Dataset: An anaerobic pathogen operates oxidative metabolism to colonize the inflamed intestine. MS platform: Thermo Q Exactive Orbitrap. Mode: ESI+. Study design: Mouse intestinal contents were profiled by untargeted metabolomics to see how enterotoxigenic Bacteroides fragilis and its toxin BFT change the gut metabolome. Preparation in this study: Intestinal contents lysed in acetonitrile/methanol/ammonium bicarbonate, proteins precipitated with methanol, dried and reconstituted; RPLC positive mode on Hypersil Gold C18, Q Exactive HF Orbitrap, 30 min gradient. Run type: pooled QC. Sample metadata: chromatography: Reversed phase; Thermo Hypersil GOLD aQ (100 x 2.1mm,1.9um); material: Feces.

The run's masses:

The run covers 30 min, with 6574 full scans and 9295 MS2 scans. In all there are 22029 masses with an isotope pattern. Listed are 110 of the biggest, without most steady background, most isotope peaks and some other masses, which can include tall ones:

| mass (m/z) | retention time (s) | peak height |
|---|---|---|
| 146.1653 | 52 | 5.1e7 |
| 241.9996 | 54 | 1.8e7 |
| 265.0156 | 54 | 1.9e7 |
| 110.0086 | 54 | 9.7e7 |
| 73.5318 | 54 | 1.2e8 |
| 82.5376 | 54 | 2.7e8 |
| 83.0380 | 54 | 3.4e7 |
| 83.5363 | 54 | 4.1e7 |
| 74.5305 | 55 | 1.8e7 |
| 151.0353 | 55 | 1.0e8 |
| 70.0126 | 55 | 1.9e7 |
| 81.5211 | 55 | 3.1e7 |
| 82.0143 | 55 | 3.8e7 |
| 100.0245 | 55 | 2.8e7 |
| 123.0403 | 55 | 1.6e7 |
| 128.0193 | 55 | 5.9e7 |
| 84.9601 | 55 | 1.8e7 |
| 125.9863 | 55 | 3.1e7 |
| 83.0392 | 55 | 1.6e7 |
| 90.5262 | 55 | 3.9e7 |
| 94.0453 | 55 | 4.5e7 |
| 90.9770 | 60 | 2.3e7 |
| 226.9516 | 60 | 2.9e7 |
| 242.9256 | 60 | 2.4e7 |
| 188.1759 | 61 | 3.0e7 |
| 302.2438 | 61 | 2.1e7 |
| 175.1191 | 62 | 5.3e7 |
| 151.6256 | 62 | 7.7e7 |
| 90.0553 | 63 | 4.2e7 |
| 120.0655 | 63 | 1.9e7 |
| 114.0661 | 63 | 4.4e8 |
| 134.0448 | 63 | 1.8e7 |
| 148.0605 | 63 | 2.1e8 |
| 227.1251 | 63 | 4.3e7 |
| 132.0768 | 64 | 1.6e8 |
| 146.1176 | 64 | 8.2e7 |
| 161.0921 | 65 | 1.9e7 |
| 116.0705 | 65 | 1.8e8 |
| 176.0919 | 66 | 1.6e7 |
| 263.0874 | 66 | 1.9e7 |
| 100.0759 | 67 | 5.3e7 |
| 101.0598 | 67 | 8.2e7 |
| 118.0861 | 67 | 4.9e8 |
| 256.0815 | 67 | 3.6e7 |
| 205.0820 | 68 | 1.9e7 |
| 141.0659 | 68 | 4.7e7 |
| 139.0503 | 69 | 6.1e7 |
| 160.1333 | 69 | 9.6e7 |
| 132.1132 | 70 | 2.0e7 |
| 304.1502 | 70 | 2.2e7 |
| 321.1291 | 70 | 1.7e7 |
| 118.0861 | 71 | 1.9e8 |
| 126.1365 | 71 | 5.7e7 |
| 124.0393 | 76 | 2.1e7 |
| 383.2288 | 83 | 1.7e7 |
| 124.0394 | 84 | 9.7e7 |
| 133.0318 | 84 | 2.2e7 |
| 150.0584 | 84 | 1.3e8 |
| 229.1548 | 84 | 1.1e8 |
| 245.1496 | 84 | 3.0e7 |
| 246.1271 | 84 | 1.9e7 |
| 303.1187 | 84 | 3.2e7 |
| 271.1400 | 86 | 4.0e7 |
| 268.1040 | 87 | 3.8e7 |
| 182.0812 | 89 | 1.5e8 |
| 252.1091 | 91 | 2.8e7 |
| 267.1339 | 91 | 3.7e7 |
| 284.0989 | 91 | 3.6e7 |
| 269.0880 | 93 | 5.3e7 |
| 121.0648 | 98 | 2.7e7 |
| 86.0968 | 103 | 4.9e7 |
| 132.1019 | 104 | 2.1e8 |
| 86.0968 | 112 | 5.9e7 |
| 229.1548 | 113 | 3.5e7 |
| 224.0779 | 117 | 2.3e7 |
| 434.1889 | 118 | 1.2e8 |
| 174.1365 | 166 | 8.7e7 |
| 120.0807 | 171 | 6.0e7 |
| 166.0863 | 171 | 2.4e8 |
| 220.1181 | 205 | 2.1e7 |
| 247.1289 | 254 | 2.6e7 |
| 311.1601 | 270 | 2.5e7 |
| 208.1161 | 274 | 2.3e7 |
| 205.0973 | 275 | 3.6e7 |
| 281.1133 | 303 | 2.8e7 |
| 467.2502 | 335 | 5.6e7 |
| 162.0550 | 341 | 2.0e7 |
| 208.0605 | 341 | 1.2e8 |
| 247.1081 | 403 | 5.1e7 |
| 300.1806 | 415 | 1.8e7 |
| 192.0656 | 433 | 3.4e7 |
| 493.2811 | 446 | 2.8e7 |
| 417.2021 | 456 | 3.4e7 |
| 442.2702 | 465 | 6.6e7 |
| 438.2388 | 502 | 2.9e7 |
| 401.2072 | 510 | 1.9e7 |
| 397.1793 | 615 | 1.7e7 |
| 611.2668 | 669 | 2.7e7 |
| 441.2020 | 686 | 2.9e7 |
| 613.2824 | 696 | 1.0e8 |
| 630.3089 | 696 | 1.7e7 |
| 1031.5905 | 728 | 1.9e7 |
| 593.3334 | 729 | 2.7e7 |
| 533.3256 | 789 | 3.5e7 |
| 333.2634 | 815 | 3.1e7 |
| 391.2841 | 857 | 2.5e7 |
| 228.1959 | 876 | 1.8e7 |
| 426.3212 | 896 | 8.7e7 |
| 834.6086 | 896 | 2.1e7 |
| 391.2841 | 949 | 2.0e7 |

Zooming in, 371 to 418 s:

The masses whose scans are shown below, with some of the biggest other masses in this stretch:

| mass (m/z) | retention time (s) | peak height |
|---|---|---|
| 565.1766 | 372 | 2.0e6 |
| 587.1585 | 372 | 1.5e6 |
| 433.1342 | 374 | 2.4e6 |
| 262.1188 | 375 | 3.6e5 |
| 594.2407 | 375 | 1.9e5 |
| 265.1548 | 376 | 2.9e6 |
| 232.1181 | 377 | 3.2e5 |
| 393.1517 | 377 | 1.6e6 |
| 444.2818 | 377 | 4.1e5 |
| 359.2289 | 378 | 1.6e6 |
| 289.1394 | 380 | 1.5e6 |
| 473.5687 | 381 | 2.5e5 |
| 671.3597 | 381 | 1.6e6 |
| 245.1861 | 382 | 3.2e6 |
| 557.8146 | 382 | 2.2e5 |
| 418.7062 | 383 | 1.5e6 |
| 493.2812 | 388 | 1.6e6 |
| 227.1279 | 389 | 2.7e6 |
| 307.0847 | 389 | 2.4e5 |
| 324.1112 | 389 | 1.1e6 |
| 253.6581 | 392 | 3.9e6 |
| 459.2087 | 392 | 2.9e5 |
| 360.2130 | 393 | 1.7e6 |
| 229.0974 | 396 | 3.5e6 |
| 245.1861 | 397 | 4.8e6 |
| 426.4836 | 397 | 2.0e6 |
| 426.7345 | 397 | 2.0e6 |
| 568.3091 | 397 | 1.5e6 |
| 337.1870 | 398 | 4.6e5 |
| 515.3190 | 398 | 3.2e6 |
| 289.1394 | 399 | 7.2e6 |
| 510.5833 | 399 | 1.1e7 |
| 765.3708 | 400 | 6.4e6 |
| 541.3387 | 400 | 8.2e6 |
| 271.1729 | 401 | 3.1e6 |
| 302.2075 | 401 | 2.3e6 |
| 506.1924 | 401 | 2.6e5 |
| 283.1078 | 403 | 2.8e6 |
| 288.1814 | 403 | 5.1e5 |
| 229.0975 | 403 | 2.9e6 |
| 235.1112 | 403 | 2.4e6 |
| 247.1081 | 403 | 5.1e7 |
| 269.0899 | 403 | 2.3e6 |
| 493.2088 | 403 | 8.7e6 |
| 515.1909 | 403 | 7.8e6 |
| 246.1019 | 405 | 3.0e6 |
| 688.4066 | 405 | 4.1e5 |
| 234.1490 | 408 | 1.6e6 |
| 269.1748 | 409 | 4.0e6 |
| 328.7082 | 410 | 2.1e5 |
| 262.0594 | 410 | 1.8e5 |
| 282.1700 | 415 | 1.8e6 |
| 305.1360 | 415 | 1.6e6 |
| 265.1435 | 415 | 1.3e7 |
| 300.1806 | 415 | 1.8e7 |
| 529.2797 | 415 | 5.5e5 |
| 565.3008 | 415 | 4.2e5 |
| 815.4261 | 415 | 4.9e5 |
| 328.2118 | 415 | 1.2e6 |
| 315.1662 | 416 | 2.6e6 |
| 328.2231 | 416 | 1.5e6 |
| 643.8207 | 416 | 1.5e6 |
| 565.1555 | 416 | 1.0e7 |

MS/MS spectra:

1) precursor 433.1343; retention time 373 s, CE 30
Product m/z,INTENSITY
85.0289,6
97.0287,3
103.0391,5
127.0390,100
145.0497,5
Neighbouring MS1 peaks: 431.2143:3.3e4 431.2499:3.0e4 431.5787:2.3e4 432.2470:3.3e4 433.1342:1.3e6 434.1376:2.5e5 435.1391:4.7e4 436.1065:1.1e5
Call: Ion C18H25O12+, likely [M+H]+ of C18H24O12; structure open. Estimated probability 0.97.
Peak formulas, by exact mass:
  m/z 85.0289 C4H5O2+
  m/z 103.0391 C4H7O3+
  m/z 127.0390 C6H7O3+
  m/z 145.0497 C6H9O4+

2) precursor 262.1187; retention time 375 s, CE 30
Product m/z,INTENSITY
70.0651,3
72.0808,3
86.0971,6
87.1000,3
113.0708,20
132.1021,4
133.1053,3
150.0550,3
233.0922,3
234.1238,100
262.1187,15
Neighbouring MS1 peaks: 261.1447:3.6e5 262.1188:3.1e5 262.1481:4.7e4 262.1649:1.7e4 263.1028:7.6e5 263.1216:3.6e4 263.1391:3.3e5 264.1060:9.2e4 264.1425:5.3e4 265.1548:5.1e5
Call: Ion C13H16N3O3+, likely [M+H]+ of C13H15N3O3; structure open. Estimated probability 0.97. Class: Azolidines.
Peak formulas, by exact mass:
  m/z 86.0971 C5H12N+
  m/z 113.0708 C5H9N2O+
  m/z 234.1238 C12H16N3O2+ loss of CO
  m/z 262.1187 C13H16N3O3+ precursor

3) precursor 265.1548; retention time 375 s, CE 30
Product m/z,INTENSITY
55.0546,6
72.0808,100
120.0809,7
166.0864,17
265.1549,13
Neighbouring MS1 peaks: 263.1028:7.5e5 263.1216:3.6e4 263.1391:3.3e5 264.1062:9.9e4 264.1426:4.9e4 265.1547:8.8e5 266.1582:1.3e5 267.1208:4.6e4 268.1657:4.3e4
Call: [M+H]+ of Valylphenylalanine (C14H20N2O3); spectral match. CC(C)C(N)C(=O)NC(Cc1ccccc1)C(=O)O.
Peak formulas, by exact mass:
  m/z 55.0546 C4H7+
  m/z 72.0808 C4H10N+ valine immonium
  m/z 120.0809 C8H10N+ phenylalanine immonium
  m/z 166.0864 C9H12NO2+ from *NC(Cc1ccccc1)C(=O)O
  m/z 265.1549 C14H21N2O3+ precursor

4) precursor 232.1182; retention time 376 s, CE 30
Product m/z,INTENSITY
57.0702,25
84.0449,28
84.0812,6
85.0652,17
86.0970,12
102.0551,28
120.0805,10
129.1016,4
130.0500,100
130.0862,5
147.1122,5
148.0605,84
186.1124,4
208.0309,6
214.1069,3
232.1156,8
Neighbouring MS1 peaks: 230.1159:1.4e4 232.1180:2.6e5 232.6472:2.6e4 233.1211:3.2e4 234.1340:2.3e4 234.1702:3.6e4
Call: Ion C10H18NO5+, likely [M+H]+ of C10H17NO5; structure open. Estimated probability 0.98. Class: Carboxylic acids and derivatives.
Peak formulas, by exact mass:
  m/z 57.0702 C4H9+
  m/z 84.0449 C4H6NO+
  m/z 84.0812 C5H10N+
  m/z 85.0652 C5H9O+
  m/z 86.0970 C5H12N+
  m/z 102.0551 C4H8NO2+
  m/z 120.0805 C8H10N+
  m/z 130.0500 C5H8NO3+
  m/z 130.0862 C6H12NO2+
  m/z 148.0605 C5H10NO4+ loss of C5H8O
  m/z 186.1124 C9H16NO3+ loss of CH2O2
  m/z 232.1156 C10H18NO5+ precursor
Structure candidates for C10H17NO5 [M+H]+, most likely first:
  CC(C)CC(=O)NC(CCC(=O)O)C(=O)O 0.32
  Glu-C5:0, CCCCC(=O)NC(CCC(=O)O)C(=O)O (in silico) 0.03
  none of these 0.65

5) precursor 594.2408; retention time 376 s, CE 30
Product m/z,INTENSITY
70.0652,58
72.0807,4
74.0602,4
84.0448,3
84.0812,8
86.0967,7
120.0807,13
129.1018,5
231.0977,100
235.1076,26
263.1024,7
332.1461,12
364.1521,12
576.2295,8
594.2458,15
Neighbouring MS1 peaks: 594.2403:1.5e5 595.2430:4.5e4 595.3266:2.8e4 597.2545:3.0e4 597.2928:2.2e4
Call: Ion C26H36N5O11+, likely [M+H]+ of C26H35N5O11; structure open. Estimated probability 0.79. Class: Polypeptides.
Peak formulas, by exact mass:
  m/z 70.0652 C4H8N+
  m/z 72.0807 C4H10N+
  m/z 84.0812 C5H10N+
  m/z 86.0967 C5H12N+
  m/z 120.0807 C8H10N+
  m/z 129.1018 C6H13N2O+
  m/z 231.0977 C9H15N2O5+
  m/z 235.1076 C12H15N2O3+
  m/z 263.1024 C13H15N2O4+
  m/z 332.1461 C13H22N3O7+
  m/z 364.1521 C19H24O7+•
  m/z 576.2295 C26H34N5O10+ loss of H2O
  m/z 594.2458 C26H36N5O11+ precursor
Structure candidates for C26H35N5O11 [M+H]+, most likely first:
  CC(O)C(NC(=O)C(N)CC(=O)O)C(=O)NC(Cc1ccccc1)C(=O)N1CCCC1C(=O)NC(CC(=O)O)C(=O)O 0.21
  CC(O)C(NC(=O)C(CC(=O)O)NC(=O)C(N)Cc1ccccc1)C(=O)NC(CC(=O)O)C(=O)N1CCCC1C(=O)O (in silico) 0.11
  none of these 0.68

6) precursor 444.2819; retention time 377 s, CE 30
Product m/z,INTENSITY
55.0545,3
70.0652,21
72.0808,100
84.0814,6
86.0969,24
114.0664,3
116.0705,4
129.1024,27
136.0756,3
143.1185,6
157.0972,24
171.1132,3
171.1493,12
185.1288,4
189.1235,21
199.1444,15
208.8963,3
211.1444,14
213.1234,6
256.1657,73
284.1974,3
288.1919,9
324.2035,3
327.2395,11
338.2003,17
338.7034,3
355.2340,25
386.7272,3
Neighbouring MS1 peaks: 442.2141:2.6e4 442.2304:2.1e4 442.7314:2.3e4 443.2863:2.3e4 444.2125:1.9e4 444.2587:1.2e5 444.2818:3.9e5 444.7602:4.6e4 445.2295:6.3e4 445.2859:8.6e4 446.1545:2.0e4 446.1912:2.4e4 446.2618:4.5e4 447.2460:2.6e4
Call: Ion C20H38N5O6+, likely [M+H]+ of C20H37N5O6; structure open. Estimated probability 0.95. Class: Carboxylic acids and derivatives.
Peak formulas, by exact mass:
  m/z 70.0652 C4H8N+
  m/z 72.0808 C4H10N+
  m/z 84.0814 C5H10N+
  m/z 86.0969 C5H12N+
  m/z 116.0705 C5H10NO2+
  m/z 129.1024 C6H13N2O+
  m/z 143.1185 C7H15N2O+
  m/z 157.0972 C7H13N2O2+
  m/z 171.1493 C9H19N2O+
  m/z 185.1288 C9H17N2O2+
  m/z 189.1235 C8H17N2O3+
  m/z 199.1444 C10H19N2O2+
  m/z 211.1444 C11H19N2O2+
  m/z 213.1234 C10H17N2O3+
  m/z 256.1657 C12H22N3O3+
  m/z 288.1919 C13H26N3O4+
  m/z 327.2395 C16H31N4O3+
  m/z 355.2340 C17H31N4O4+ loss of C3H7NO2
Structure candidates for C20H37N5O6 [M+H]+, most likely first:
  CC(NC(=O)C(NC(=O)C(NC(=O)C(NC(=O)CN)C(C)C)C(C)C)C(C)C)C(=O)O (in silico) 0.12
  CC(NC(=O)C(NC(=O)C(NC(=O)CN)C(C)C)C(C)C)C(=O)NC(C(=O)O)C(C)C (in silico) 0.03
  none of these 0.85

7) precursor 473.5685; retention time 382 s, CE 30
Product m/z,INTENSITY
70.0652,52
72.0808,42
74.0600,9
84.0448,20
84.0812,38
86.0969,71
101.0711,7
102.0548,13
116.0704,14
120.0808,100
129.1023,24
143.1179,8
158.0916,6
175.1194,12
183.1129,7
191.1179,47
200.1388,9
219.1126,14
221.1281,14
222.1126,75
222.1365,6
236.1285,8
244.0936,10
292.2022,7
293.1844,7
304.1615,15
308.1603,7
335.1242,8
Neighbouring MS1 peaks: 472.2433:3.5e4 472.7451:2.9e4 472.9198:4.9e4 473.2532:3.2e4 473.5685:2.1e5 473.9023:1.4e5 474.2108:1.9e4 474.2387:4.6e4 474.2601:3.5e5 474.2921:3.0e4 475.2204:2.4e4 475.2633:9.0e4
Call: Low-mass fragments fit 143.1179 C7H15N2O+, 129.1023 C6H13N2O+, 120.0808 C8H10N+, 116.0704 C5H10NO2+, 102.0548 C4H8NO2+, 101.0711 C4H9N2O+, 86.0969 C5H12N+, 84.0812 C5H10N+, 84.0448 C4H6NO+, 74.0600 C3H8NO+, 72.0808 C4H10N+, 70.0652 C4H8N+. The spectrum may be mixed.

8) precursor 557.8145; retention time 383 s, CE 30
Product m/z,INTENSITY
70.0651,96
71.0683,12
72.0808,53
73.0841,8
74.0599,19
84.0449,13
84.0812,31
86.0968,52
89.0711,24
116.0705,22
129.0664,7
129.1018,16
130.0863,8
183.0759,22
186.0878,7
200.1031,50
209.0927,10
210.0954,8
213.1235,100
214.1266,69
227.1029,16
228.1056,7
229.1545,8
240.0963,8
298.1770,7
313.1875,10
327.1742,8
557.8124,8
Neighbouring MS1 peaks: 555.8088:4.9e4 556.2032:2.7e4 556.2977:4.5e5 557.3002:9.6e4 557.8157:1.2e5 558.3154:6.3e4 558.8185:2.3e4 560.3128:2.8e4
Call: Low-mass fragments fit 130.0863 C6H12NO2+, 129.0664 C5H9N2O2+, 116.0705 C5H10NO2+, 89.0711 C3H9N2O+, 86.0968 C5H12N+, 84.0812 C5H10N+, 84.0449 C4H6NO+, 74.0599 C3H8NO+, 72.0808 C4H10N+, 70.0651 C4H8N+. The spectrum may be mixed.

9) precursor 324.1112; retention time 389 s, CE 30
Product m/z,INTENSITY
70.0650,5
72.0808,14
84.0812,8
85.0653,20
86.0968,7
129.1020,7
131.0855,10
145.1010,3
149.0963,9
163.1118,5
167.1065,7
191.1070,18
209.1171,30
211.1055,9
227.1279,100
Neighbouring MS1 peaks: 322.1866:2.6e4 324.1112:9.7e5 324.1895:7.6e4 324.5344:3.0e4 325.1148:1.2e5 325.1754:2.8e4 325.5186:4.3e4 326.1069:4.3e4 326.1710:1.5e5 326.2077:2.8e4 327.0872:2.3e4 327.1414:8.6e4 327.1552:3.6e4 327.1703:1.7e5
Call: [M+NH4]+ of C12H18O7S; best candidate, uncertain: Sulfo jasmonate, O=C(O)CC1CCC(=O)C1CC=CCCOS(=O)(=O)O. Estimated probability 0.65.
Peak formulas, by exact mass:
  m/z 85.0653 C5H9O+
  m/z 131.0855 C10H11+
  m/z 149.0963 C10H13O+
  m/z 163.1118 C11H15O+
  m/z 167.1065 C10H15O2+
  m/z 227.1279 C12H19O4+ loss of H3NO3S
Structure candidates for C12H18O7S [M+NH4]+, most likely first:
  Sulfo jasmonate, O=C(O)CC1CCC(=O)C1CC=CCCOS(=O)(=O)O 0.65
  CC(C=CCC1C(=O)CCC1CC(=O)O)OS(=O)(=O)O 0.10
  none of these 0.25

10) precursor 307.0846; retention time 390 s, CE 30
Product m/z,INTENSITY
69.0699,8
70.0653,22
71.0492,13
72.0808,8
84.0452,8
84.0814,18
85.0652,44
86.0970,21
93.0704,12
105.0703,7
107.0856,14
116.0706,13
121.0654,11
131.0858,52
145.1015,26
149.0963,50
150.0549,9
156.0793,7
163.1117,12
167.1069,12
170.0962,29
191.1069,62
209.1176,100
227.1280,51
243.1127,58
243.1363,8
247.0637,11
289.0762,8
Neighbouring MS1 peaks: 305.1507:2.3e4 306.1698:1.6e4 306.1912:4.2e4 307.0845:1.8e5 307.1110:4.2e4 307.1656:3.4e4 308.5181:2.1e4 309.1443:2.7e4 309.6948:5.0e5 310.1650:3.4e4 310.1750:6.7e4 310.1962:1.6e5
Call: Elutes with scan 9, and together they fit one molecule, C12H18O7S, as [M+NH4]+ there and [M+H]+ here. From this scan alone: Losses from the precursor: C2H4O2 to 247.0637, SO3 to 227.1280. Low-mass fragments fit 170.0962 C12H12N+, 167.1069 C10H15O2+, 163.1117 C11H15O+, 149.0963 C10H13O+, 145.1015 C11H13+, 131.0858 C10H11+, 121.0654 C8H9O+, 116.0706 C5H10NO2+, 107.0856 C8H11+, 105.0703 C8H9+, 93.0704 C7H9+, 86.0970 C5H12N+, 85.0652 C5H9O+, 72.0808 C4H10N+, 71.0492 C4H7O+, 70.0653 C4H8N+, 69.0699 C5H9+.

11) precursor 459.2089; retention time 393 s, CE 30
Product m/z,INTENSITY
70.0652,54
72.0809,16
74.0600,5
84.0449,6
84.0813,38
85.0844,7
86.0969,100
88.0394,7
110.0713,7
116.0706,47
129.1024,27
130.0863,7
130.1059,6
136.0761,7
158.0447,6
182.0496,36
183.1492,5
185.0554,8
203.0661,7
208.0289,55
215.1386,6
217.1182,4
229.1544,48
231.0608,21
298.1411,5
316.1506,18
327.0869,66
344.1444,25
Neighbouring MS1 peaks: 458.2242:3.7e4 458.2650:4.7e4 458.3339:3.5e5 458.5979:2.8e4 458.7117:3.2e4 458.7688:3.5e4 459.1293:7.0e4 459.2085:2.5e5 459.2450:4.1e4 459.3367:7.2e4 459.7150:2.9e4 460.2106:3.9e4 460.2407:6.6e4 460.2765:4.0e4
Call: Low-mass fragments fit 158.0447 C6H8NO4+, 136.0761 C8H10NO+, 130.0863 C6H12NO2+, 129.1024 C6H13N2O+, 116.0706 C5H10NO2+, 110.0713 C5H8N3+, 88.0394 C3H6NO2+, 86.0969 C5H12N+, 84.0813 C5H10N+, 84.0449 C4H6NO+, 74.0600 C3H8NO+, 72.0809 C4H10N+, 70.0652 C4H8N+. The spectrum may be mixed.

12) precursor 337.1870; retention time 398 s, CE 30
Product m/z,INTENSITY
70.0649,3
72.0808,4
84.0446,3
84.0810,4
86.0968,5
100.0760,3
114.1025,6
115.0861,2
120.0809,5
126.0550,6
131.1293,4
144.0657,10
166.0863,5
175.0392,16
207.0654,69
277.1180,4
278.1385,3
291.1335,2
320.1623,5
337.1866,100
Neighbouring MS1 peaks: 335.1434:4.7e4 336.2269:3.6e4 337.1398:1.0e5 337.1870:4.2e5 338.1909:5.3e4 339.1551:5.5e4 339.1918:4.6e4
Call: Likely Sinapoylagmatine, COc1cc(C=CC(=O)NCCCCN=C(N)N)cc(OC)c1O or a close isomer (C16H24N4O4, [M+H]+). Estimated probability 0.87. Class: Cinnamic acids and derivatives.
Peak formulas, by exact mass:
  m/z 70.0649 C4H8N+
  m/z 72.0808 C4H10N+
  m/z 84.0810 C5H10N+
  m/z 86.0968 C5H12N+
  m/z 100.0760 C5H10NO+
  m/z 114.1025 C5H12N3+
  m/z 120.0809 C8H10N+
  m/z 126.0550 C6H8NO2+
  m/z 131.1293 C5H15N4+
  m/z 144.0657 C6H10NO3+
  m/z 166.0863 C9H12NO2+
  m/z 175.0392 C10H7O3+
  m/z 207.0654 C11H11O4+
  m/z 277.1180 C14H17N2O4+ loss of C2H8N2
  m/z 337.1866 C16H25N4O4+ precursor
Structure candidates for C16H24N4O4 [M+H]+, most likely first:
  Sinapoylagmatine, COc1cc(C=CC(=O)NCCCCN=C(N)N)cc(OC)c1O 0.16
  none of these 0.84

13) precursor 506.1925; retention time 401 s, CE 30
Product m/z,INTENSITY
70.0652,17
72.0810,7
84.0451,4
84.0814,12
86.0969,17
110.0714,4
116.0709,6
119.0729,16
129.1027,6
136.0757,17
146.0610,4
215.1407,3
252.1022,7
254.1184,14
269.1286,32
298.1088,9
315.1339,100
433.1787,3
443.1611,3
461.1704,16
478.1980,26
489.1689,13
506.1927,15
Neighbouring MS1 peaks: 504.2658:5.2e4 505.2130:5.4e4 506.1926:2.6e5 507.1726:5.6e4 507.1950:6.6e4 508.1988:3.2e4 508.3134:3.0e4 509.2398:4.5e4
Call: Ion formula probably C27H28N3O7+. Estimated probability 0.76. Class: Carboxylic acids and derivatives.
Peak formulas, by exact mass:
  m/z 70.0652 C4H8N+
  m/z 72.0810 C4H10N+
  m/z 84.0814 C5H10N+
  m/z 86.0969 C5H12N+
  m/z 110.0714 C5H8N3+
  m/z 116.0709 C5H10NO2+
  m/z 119.0729 C8H9N+•
  m/z 129.1027 C6H13N2O+
  m/z 136.0757 C8H10NO+
  m/z 146.0610 C9H8NO+
  m/z 252.1022 C16H14NO2+
  m/z 254.1184 C16H16NO2+
  m/z 269.1286 C16H17N2O2+
  m/z 315.1339 C17H19N2O4+
  m/z 461.1704 C26H25N2O6+ loss of CH3NO
  m/z 478.1980 C26H28N3O6+ loss of CO
  m/z 506.1927 C27H28N3O7+ precursor
Structure candidates for C27H27N3O7 [M+H]+, most likely first:
  NC1Cc2ccc(O)c(c2)Oc2ccc(cc2)CC(C(=O)O)NC(=O)C(Cc2ccc(O)cc2)NC1=O (in silico) 0.12
  none of these 0.88

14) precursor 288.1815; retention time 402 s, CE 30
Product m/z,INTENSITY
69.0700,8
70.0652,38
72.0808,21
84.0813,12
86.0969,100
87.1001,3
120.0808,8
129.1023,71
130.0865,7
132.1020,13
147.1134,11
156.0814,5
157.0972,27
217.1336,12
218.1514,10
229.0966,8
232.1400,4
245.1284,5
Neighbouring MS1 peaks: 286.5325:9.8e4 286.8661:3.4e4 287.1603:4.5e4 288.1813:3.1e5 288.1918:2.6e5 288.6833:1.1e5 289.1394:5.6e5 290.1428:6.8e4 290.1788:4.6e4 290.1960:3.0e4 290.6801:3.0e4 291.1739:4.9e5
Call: Low-mass fragments fit 132.1020 C6H14NO2+, 130.0865 C6H12NO2+, 129.1023 C6H13N2O+, 86.0969 C5H12N+, 84.0813 C5H10N+, 72.0808 C4H10N+, 70.0652 C4H8N+, 69.0700 C5H9+. The spectrum may be mixed.

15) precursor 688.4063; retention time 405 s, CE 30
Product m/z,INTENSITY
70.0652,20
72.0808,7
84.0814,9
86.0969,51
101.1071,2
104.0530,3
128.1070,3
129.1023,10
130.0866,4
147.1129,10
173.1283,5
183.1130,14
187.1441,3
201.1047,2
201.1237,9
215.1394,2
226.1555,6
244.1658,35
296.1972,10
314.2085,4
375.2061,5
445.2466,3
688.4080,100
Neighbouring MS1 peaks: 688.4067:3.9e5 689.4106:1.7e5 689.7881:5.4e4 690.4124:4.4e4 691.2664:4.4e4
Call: Ion formula probably C31H58N7O8S+. Estimated probability 0.71.
Peak formulas, by exact mass:
  m/z 70.0652 C4H8N+
  m/z 72.0808 C4H10N+
  m/z 84.0814 C5H10N+
  m/z 86.0969 C5H12N+
  m/z 104.0530 C4H10NS+
  m/z 128.1070 C7H14NO+
  m/z 129.1023 C6H13N2O+
  m/z 130.0866 C6H12NO2+
  m/z 147.1129 C6H15N2O2+
  m/z 173.1283 C8H17N2O2+
  m/z 183.1130 C9H15N2O2+
  m/z 187.1441 C9H19N2O2+
  m/z 201.1237 C9H17N2O3+
  m/z 226.1555 C11H20N3O2+
  m/z 244.1658 C11H22N3O3+
  m/z 296.1972 C15H26N3O3+
  m/z 688.4080 C31H58N7O8S+ precursor
Structure candidates for C31H57N7O8S [M+H]+, most likely first:
  CCC(C)C(NC(=O)C(NC(=O)C(N)C(C)C)C(C)O)C(=O)NC(CCSC)C(=O)N1CCCC1C(=O)NC(CCCCN)C(=O)O 0.21
  none of these 0.79

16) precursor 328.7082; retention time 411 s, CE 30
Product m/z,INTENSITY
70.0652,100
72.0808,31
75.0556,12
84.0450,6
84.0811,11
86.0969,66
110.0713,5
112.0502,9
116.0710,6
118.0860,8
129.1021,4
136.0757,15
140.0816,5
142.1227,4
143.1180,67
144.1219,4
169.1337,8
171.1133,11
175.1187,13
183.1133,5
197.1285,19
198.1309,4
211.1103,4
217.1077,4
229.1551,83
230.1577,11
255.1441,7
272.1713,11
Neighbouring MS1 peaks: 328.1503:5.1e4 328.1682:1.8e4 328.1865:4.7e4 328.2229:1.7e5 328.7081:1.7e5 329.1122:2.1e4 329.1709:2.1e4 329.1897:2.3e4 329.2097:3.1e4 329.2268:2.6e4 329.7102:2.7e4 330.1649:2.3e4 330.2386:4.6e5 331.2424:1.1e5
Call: Low-mass fragments fit 118.0860 C5H12NO2+, 116.0710 C5H10NO2+, 112.0502 C4H6N3O+, 86.0969 C5H12N+, 84.0811 C5H10N+, 75.0556 C2H7N2O+, 72.0808 C4H10N+, 70.0652 C4H8N+. The spectrum may be mixed.

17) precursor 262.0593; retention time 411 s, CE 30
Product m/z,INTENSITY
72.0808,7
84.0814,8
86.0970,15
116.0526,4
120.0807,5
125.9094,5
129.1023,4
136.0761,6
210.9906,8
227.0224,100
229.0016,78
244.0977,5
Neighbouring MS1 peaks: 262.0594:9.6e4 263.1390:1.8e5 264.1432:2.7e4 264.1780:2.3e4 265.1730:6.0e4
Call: Losses from the precursor: H2O + NH3 to 227.0224. Low-mass fragments fit 86.0970 C5H12N+, 72.0808 C4H10N+. Tentative formulas, best first: C6H16NO8S+, score 0.17.

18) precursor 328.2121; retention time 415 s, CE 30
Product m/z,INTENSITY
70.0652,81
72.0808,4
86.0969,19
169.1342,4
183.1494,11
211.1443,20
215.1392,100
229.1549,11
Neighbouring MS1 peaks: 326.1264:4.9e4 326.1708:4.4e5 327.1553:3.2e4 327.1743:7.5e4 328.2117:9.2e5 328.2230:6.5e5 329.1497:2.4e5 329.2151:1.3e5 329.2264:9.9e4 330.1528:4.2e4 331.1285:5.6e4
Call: Ion formula probably C17H30NO5+. This spectrum alone may not be enough to confirm it.

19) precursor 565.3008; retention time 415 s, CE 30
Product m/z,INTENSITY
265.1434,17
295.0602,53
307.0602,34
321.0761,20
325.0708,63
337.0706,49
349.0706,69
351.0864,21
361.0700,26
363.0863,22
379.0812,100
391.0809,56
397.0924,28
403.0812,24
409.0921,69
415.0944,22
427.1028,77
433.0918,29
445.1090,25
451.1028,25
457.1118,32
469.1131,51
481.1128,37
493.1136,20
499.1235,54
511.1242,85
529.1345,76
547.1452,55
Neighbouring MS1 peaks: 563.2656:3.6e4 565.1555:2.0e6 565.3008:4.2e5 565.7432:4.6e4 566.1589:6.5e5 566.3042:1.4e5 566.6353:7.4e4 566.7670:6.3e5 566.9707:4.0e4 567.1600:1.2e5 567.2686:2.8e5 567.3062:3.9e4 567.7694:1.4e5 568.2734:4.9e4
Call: Unassigned. The spectrum may be mixed.

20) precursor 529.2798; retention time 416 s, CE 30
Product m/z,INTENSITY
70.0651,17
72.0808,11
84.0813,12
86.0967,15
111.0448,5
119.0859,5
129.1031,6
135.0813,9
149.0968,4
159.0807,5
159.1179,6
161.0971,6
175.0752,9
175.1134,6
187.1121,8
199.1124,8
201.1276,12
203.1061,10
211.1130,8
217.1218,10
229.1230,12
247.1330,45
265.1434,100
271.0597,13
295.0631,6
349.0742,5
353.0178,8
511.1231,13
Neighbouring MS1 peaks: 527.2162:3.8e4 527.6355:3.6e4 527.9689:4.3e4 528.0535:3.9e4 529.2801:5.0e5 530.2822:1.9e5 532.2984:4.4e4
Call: Possibly a dimer of the ion at 265.1434. Low-mass fragments fit 119.0859 C9H11+, 86.0967 C5H12N+, 84.0813 C5H10N+, 72.0808 C4H10N+, 70.0651 C4H8N+.

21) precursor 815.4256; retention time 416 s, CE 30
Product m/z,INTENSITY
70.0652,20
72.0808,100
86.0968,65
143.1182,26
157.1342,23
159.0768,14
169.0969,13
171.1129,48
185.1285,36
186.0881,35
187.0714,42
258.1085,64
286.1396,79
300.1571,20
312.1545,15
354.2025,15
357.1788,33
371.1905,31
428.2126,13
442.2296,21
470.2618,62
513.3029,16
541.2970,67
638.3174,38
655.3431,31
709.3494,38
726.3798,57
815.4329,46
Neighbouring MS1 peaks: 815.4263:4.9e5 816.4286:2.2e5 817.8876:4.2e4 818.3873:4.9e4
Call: Low-mass fragments fit 171.1129 C8H15N2O2+, 169.0969 C8H13N2O2+, 159.0768 C6H11N2O3+, 157.1342 C8H17N2O+, 143.1182 C7H15N2O+, 86.0968 C5H12N+, 72.0808 C4H10N+, 70.0652 C4H8N+.

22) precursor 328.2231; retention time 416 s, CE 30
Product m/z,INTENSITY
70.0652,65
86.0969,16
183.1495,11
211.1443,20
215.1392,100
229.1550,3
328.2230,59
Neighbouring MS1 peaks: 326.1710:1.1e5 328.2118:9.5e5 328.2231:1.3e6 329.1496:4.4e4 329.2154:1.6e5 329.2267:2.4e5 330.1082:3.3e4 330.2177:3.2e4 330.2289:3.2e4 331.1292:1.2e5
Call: Ion C16H30N3O4+, likely [M+H]+ of C16H29N3O4; structure open. Estimated probability 0.99.
Peak formulas, by exact mass:
  m/z 70.0652 C4H8N+
  m/z 86.0969 C5H12N+
  m/z 183.1495 C10H19N2O+
  m/z 211.1443 C11H19N2O2+
  m/z 215.1392 C10H19N2O3+
  m/z 328.2230 C16H30N3O4+ precursor
Structure candidates for C16H29N3O4 [M+H]+, most likely first:
  Ile-Pro-Val, CCC(C)C(N)C(=O)N1CCCC1C(=O)NC(C(=O)O)C(C)C 0.28
  Leu-Pro-Val, CC(C)CC(N)C(=O)N1CCCC1C(=O)NC(C(=O)O)C(C)C 0.10
  CCC(C)C(NC(=O)C1CCCN1C(=O)C(N)C(C)C)C(=O)O 0.03
  none of these 0.59

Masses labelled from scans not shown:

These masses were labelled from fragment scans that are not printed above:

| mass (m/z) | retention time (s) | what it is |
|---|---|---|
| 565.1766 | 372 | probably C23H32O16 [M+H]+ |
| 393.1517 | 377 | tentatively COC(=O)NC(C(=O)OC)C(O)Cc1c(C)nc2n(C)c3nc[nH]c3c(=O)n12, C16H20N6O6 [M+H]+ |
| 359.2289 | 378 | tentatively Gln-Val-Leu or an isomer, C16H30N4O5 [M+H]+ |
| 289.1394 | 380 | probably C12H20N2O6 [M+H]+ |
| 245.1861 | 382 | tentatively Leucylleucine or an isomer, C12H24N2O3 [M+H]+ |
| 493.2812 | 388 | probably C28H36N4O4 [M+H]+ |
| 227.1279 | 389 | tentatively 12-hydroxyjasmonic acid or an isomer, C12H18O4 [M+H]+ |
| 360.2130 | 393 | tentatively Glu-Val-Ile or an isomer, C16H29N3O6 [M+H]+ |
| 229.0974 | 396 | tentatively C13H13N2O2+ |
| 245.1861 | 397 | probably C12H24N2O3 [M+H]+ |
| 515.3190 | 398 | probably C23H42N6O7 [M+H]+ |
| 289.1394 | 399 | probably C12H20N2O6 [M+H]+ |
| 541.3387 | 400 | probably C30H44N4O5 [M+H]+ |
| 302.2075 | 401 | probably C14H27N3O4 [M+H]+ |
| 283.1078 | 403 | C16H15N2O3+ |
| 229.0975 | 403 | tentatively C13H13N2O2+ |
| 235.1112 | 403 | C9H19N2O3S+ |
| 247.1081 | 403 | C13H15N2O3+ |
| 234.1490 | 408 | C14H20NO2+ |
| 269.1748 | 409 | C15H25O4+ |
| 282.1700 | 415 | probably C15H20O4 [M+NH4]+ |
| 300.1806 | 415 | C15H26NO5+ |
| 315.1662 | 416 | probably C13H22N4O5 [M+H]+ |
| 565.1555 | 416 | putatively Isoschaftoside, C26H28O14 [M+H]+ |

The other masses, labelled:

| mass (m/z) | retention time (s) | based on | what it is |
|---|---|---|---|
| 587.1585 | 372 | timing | probably [M+Na]+ of the molecule that gives 565.1766 (C23H32O16) |
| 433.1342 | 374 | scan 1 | probably C18H24O12 [M+H]+ |
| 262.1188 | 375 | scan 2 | probably C13H15N3O3 [M+H]+ |
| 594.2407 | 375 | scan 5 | probably C26H35N5O11 [M+H]+ |
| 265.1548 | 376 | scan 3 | putatively Valylphenylalanine, C14H20N2O3 [M+H]+ |
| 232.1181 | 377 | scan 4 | probably C10H17NO5 [M+H]+ |
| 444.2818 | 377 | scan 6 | probably C20H37N5O6 [M+H]+ |
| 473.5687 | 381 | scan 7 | unassigned |
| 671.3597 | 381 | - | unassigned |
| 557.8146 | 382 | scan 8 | unassigned |
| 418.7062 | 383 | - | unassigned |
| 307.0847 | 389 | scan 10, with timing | probably [M+H]+ of the molecule that gives 324.1112 (tentatively Sulfo jasmonate) |
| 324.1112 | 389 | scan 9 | tentatively Sulfo jasmonate, C12H18O7S [M+NH4]+ |
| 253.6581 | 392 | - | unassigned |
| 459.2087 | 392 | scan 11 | unassigned |
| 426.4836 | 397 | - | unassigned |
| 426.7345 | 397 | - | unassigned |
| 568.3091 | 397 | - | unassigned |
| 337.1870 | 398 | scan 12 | likely Sinapoylagmatine or an isomer, C16H24N4O4 [M+H]+ |
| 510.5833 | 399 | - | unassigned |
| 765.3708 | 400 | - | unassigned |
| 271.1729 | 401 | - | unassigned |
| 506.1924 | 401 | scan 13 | tentatively C27H28N3O7+ |
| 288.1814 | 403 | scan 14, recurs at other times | unassigned (perhaps background, or a peak's tail) |
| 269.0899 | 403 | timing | probably [M+Na]+ of the molecule that gives 247.1081 (C13H14N2O3) |
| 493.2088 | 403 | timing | probably [2M+H]+ of the molecule that gives 247.1081 (C13H14N2O3) |
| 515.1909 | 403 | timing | probably [2M+Na]+ of the molecule that gives 247.1081 (C13H14N2O3) |
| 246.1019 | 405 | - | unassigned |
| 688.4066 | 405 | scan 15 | tentatively C31H58N7O8S+ |
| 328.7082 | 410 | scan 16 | unassigned |
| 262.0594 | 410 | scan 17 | unassigned |
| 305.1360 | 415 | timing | probably [M+Na]+ of the molecule that gives 300.1806 (C15H22O5) |
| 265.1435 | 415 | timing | probably [M+H-H2O]+ of the molecule that gives 300.1806 (C15H22O5) |
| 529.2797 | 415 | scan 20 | unassigned |
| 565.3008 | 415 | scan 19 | unassigned |
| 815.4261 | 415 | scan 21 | unassigned |
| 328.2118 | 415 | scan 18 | tentatively C17H30NO5+ |
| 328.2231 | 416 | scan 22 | probably C16H29N3O4 [M+H]+ |
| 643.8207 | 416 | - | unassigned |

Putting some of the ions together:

- At 372 s, 2 masses probably come from one molecule, C23H32O16: 565.1766 [M+H]+ and 587.1585 [M+Na]+.
- At 389 s, 2 masses probably come from one molecule, tentatively Sulfo jasmonate (C12H18O7S): 324.1112 [M+NH4]+ and 307.0847 [M+H]+.
- At 403 s, 4 masses probably come from one molecule, C13H14N2O3: 247.1081 [M+H]+, 269.0899 [M+Na]+, 493.2088 [2M+H]+ and 515.1909 [2M+Na]+.
- At 415 s, 3 masses probably come from one molecule, C15H22O5: 300.1806 [M+NH4]+, 305.1360 [M+Na]+ and 265.1435 [M+H-H2O]+.